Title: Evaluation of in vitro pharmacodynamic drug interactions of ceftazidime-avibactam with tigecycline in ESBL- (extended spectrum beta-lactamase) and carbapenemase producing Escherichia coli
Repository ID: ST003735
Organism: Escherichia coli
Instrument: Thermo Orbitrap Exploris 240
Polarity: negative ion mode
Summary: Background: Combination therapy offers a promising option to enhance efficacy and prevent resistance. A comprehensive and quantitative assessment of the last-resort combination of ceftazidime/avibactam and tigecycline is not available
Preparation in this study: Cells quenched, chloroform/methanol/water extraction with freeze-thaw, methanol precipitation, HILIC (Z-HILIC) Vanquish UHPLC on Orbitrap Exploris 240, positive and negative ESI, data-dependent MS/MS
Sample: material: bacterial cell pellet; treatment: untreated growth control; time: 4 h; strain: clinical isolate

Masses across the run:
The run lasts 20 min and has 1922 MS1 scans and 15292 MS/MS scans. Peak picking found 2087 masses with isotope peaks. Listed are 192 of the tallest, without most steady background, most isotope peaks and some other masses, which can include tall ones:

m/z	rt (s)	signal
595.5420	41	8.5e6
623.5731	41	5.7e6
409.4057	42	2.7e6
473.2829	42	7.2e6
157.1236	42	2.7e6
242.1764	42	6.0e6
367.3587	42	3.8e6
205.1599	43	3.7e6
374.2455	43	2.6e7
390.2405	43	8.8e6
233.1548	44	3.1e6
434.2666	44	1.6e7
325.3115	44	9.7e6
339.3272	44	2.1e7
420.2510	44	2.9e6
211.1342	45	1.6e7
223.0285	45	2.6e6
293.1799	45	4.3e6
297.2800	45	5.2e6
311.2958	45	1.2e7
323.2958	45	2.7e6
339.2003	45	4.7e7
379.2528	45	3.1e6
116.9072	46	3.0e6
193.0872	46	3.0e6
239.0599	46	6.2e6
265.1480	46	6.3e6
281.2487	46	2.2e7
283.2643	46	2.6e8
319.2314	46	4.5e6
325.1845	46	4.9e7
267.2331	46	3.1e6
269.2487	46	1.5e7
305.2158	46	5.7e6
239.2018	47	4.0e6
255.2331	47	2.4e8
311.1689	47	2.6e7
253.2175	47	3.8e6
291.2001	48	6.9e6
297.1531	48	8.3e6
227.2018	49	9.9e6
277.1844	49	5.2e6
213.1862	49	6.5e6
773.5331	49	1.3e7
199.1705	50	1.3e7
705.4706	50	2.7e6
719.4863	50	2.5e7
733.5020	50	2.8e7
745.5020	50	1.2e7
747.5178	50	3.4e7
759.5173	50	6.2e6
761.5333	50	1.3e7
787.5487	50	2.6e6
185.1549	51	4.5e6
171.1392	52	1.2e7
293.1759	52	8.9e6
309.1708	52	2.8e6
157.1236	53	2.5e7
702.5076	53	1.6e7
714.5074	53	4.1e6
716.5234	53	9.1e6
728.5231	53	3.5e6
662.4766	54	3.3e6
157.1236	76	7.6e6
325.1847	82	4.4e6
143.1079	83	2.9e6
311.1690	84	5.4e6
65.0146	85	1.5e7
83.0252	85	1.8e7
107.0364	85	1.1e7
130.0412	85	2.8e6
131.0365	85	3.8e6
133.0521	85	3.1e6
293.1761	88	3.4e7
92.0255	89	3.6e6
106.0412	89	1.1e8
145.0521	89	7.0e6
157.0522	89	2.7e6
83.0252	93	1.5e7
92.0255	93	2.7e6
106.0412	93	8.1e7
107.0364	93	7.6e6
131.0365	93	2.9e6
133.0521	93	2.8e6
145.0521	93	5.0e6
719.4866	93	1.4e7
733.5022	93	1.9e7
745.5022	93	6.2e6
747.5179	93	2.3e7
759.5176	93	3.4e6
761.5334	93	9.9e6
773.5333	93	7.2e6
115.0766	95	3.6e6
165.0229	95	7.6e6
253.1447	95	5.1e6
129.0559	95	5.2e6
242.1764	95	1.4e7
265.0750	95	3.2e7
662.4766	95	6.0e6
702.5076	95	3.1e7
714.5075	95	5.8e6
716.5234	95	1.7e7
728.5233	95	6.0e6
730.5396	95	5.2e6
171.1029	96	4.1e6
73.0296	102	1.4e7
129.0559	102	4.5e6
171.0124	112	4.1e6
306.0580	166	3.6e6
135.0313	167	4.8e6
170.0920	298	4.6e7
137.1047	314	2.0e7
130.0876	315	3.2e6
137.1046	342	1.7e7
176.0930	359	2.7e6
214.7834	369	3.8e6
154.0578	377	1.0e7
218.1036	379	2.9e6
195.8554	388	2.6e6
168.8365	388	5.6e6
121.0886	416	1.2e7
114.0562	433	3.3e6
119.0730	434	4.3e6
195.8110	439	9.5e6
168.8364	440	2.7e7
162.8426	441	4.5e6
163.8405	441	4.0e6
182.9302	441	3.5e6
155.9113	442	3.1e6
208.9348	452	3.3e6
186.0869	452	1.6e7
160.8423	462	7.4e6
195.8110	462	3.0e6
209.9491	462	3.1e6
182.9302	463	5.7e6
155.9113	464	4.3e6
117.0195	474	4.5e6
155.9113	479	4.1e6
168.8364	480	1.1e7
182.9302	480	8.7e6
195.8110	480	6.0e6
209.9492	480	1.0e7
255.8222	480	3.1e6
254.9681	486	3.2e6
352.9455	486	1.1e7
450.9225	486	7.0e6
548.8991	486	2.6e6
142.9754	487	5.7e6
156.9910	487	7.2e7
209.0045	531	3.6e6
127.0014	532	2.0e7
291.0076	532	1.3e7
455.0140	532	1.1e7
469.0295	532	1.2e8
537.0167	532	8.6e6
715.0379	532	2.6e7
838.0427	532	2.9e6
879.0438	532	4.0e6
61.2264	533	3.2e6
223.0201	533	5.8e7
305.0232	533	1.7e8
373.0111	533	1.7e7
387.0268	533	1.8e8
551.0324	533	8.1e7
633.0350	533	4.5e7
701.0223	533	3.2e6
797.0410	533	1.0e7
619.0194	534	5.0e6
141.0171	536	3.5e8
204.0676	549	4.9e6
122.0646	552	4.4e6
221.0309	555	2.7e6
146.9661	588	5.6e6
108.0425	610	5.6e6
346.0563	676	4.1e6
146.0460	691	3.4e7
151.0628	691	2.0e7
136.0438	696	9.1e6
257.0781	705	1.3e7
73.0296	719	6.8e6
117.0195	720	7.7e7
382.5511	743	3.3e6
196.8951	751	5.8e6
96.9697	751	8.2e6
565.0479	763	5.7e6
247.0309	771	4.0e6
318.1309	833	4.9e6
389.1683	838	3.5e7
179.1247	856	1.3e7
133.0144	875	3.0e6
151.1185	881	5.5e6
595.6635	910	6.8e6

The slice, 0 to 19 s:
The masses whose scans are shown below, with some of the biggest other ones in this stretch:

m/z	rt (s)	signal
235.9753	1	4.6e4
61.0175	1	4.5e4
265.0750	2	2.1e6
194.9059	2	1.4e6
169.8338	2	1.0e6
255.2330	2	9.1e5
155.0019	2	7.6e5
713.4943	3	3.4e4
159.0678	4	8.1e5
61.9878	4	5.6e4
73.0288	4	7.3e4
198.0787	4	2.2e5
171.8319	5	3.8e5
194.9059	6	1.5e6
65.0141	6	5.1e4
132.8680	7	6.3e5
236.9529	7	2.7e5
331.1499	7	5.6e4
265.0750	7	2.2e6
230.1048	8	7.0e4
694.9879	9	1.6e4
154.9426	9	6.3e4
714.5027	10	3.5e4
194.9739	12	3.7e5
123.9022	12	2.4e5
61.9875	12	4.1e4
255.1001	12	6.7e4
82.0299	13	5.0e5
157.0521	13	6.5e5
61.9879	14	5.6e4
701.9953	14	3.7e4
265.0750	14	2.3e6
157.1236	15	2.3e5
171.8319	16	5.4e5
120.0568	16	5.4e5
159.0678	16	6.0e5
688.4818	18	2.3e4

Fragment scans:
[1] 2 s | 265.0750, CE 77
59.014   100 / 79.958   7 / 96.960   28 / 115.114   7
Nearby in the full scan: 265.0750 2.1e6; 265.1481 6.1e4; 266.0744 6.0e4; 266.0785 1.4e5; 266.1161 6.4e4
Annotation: Tentative composition C10H17O6S-. This scan alone may not settle the call. Confidence 0.87.
Assigned peaks: 96.960 HO4S- | 59.014 C2H3O2-

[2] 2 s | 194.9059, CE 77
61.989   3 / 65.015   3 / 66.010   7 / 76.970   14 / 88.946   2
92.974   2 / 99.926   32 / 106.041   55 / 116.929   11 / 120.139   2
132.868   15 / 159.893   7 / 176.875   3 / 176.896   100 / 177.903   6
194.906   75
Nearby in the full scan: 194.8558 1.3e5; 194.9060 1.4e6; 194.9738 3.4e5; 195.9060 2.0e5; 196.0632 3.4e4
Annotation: Likely inorganic or metal-containing ion. Confidence 0.80.

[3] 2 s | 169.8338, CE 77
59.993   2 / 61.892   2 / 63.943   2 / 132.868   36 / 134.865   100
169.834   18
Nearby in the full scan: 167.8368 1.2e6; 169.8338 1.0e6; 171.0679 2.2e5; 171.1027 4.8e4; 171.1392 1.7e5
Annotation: Likely inorganic or metal-containing ion. This scan alone may not settle the call. Confidence 0.78.

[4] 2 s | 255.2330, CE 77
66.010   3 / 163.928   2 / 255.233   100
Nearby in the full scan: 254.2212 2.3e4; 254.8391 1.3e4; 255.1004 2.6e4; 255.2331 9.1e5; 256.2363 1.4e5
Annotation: Composition C16H31O2-; not identified further. This scan alone may not settle the call.

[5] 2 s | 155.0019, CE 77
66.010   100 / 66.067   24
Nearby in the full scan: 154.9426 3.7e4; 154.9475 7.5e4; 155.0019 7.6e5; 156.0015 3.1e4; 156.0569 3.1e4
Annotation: Tentative composition C3H7O5S-. This scan alone may not settle the call. Much of the strong signal is not assigned to this ion.

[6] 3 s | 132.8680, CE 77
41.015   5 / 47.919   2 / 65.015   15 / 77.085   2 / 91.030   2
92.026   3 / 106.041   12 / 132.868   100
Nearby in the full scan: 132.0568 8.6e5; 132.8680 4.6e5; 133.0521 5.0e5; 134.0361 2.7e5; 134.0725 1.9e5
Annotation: No formula scored well. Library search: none. The spectrum may be mixed.

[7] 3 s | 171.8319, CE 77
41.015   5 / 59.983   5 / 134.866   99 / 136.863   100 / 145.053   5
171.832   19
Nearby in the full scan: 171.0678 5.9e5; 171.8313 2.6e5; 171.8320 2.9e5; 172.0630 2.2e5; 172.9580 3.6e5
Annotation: Likely inorganic or metal-containing ion. This scan alone may not settle the call. Confidence 0.78. The spectrum may be mixed.

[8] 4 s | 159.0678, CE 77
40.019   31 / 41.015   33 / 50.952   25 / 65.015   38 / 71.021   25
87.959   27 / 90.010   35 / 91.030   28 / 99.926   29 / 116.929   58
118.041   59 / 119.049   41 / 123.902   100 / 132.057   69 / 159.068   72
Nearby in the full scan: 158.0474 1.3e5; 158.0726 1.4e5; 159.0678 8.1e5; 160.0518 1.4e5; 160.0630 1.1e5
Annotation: C8H7N4-; most likely C8H8N4 as [M-H]-. No structure assigned. Confidence 0.74.
Assigned peaks: 159.068 C8H7N4- (precursor) | 132.057 C7H6N3- (HCN lost) | 119.049 C6H5N3-• | 118.041 C6H4N3- (C2H3N lost) | 91.030 C5H3N2- (C3H4N2 lost) | 90.010 C4N3- (C4H7N lost) | 65.015 C3HN2- (C5H6N2 lost) | 40.019 C2H2N-

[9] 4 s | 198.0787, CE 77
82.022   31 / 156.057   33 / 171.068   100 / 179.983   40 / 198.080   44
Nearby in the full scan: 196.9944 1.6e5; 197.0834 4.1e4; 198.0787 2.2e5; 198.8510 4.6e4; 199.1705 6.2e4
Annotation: C10H8N5-; most likely C10H9N5 as [M-H]-. No structure assigned. Confidence 0.89.
Assigned peaks: 198.080 C10H8N5- (precursor) | 171.068 C9H7N4- (HCN lost) | 156.057 C9H6N3- (CH2N2 lost)

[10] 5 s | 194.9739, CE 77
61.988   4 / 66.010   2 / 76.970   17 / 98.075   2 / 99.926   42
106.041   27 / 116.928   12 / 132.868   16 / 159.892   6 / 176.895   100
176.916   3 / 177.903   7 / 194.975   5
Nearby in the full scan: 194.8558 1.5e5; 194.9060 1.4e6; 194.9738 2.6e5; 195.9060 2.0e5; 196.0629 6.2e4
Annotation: Likely inorganic or metal-containing ion. Confidence 0.80. The spectrum may be mixed.

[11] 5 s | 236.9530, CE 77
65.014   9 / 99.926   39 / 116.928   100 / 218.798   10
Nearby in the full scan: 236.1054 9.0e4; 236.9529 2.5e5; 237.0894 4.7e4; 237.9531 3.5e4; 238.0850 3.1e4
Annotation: Likely inorganic or metal-containing ion. This scan alone may not settle the call. Confidence 0.78.

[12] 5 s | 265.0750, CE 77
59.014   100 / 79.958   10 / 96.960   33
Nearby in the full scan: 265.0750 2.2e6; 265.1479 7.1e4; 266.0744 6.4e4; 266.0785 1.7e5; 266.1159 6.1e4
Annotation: Tentative composition C10H17O6S-. This scan alone may not settle the call. Confidence 0.87.
Assigned peaks: 96.960 HO4S- | 59.014 C2H3O2-

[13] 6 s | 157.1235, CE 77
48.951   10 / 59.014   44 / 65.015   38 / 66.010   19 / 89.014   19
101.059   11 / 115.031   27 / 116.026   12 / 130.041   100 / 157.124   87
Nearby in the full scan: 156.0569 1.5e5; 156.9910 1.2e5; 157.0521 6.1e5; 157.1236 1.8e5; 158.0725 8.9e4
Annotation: C9H17O2-; most likely C9H18O2 as [M-H]-. No structure assigned. The spectrum may be mixed.

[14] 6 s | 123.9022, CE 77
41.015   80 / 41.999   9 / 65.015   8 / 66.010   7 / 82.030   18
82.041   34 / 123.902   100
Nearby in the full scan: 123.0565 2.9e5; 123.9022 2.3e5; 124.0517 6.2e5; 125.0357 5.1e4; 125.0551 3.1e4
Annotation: No formula scored well. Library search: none. The spectrum may be mixed.

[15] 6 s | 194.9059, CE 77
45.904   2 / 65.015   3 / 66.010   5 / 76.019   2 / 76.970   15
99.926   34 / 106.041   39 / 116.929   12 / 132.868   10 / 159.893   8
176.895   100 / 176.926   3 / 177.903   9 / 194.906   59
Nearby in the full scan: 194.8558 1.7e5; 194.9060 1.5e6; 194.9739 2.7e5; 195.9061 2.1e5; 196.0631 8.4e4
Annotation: Likely inorganic or metal-containing ion. Confidence 0.80.

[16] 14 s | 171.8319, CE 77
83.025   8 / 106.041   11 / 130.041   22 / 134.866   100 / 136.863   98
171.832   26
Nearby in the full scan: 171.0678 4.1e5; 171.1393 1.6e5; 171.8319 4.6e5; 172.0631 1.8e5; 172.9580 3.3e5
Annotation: Likely inorganic or metal-containing ion. This scan alone may not settle the call. Confidence 0.78.

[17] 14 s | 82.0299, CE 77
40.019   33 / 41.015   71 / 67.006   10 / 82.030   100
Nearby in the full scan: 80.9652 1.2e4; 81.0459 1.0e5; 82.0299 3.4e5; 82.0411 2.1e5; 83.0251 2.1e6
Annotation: Tentative composition C4H4NO-.

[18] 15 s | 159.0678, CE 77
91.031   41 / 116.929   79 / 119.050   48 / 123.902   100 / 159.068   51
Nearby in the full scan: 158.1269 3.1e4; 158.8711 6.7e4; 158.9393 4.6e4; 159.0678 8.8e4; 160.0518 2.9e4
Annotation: Composition C8H7N4-; not identified further. This scan alone may not settle the call. Much of the strong signal is not assigned to this ion. The spectrum may be mixed.

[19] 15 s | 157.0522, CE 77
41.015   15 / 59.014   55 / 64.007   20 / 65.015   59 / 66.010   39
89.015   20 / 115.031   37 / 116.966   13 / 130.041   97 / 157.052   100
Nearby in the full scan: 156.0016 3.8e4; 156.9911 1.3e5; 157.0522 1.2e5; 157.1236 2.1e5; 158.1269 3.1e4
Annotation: C8H5N4-; most likely C8H6N4 as [M-H]-. No structure assigned. Confidence 0.90. The spectrum may be mixed.
Ranked candidates for C8H6N4 [M-H]-: [3-(cyanoamino)phenyl]cyanamide, N#CNc1cccc(NC#N)c1 (5%) | [2-(cyanoamino)phenyl]cyanamide, N#CNc1ccccc1NC#N (5%) | quinoxaline-2,3-diimine, N=C1N=c2ccccc2=NC1=N (5%) | [4-(cyanoamino)phenyl]cyanamide, N#CNc1ccc(NC#N)cc1 (4%) | not listed (81%)
Assigned peaks: 157.052 C8H5N4- (precursor) | 130.041 C7H4N3- (HCN lost) | 65.015 C3HN2- (C5H4N2 lost) | 64.007 C3N2-•

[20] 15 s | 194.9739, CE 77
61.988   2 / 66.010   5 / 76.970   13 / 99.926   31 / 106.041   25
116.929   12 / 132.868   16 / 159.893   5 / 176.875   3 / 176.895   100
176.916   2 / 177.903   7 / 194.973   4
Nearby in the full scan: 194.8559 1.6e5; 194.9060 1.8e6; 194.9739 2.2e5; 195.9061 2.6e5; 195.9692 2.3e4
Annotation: Likely inorganic or metal-containing ion. Confidence 0.80. The spectrum may be mixed.

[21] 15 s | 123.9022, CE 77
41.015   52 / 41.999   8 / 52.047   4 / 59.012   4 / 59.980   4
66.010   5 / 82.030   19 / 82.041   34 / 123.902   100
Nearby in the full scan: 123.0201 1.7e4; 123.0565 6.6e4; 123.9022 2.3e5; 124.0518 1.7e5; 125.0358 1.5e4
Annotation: No formula scored well. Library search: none.

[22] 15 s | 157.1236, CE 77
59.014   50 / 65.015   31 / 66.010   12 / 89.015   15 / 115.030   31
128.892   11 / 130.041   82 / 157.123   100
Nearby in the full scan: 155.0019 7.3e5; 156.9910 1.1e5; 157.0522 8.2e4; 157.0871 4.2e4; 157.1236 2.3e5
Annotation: C9H17O2-; most likely C9H18O2 as [M-H]-. No structure assigned. The spectrum may be mixed.

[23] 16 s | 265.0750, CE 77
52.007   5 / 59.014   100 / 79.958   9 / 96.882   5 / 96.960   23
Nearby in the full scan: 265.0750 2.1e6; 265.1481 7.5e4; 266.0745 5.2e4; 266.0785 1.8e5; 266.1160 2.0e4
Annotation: Composition C10H17O6S-; not identified further. This scan alone may not settle the call. Confidence 0.92.
Assigned peaks: 96.960 HO4S- | 59.014 C2H3O2-

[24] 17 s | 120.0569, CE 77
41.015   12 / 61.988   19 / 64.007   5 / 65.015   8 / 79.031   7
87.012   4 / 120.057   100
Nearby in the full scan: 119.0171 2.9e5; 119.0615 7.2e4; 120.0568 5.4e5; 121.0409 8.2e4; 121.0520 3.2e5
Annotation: Composition C6H6N3-; not identified further. Confidence 0.97.
Assigned peaks: 120.057 C6H6N3- (precursor) | 79.031 C4H3N2- (C2H3N lost) | 65.015 C3HN2- (C3H5N lost) | 64.007 C3N2-•

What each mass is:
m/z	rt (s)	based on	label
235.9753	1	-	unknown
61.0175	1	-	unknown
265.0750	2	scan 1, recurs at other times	tentatively C10H17O6S- (perhaps background, or a peak's tail)
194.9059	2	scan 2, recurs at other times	probably an inorganic or metal-containing ion (perhaps background, or a peak's tail)
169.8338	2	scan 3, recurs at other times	probably an inorganic or metal-containing ion (perhaps background, or a peak's tail)
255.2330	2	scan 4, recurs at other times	probably C16H31O2- (perhaps background, or a peak's tail)
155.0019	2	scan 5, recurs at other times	tentatively C3H7O5S- (the spectrum may be mixed) (perhaps background, or a peak's tail)
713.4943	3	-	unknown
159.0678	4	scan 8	probably C8H8N4 [M-H]-
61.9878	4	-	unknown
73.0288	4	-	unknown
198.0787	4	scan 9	probably C10H9N5 [M-H]-
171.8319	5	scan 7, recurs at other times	probably an inorganic or metal-containing ion (perhaps background, or a peak's tail)
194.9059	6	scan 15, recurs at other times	probably an inorganic or metal-containing ion (perhaps background, or a peak's tail)
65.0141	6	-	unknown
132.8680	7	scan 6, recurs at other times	unknown (perhaps background, or a peak's tail)
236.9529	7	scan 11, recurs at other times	probably an inorganic or metal-containing ion (perhaps background, or a peak's tail)
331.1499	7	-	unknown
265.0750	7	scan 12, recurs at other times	tentatively C10H17O6S- (perhaps background, or a peak's tail)
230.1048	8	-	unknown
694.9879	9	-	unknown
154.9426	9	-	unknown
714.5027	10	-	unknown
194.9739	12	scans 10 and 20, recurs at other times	probably an inorganic or metal-containing ion (perhaps background, or a peak's tail)
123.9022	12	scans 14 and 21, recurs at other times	unknown (perhaps background, or a peak's tail)
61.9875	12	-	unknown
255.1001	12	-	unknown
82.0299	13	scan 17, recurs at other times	tentatively C4H4NO- (perhaps background, or a peak's tail)
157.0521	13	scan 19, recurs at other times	probably C8H6N4 [M-H]- (the spectrum may be mixed) (perhaps background, or a peak's tail)
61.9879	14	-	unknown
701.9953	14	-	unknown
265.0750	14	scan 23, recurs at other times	probably C10H17O6S- (perhaps background, or a peak's tail)
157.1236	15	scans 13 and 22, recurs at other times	probably C9H18O2 [M-H]- (the spectrum may be mixed) (perhaps background, or a peak's tail)
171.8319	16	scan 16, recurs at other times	probably an inorganic or metal-containing ion (perhaps background, or a peak's tail)
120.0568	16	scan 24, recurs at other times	C6H6N3- (perhaps background, or a peak's tail)
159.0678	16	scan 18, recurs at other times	probably C8H7N4- (the spectrum may be mixed) (perhaps background, or a peak's tail)
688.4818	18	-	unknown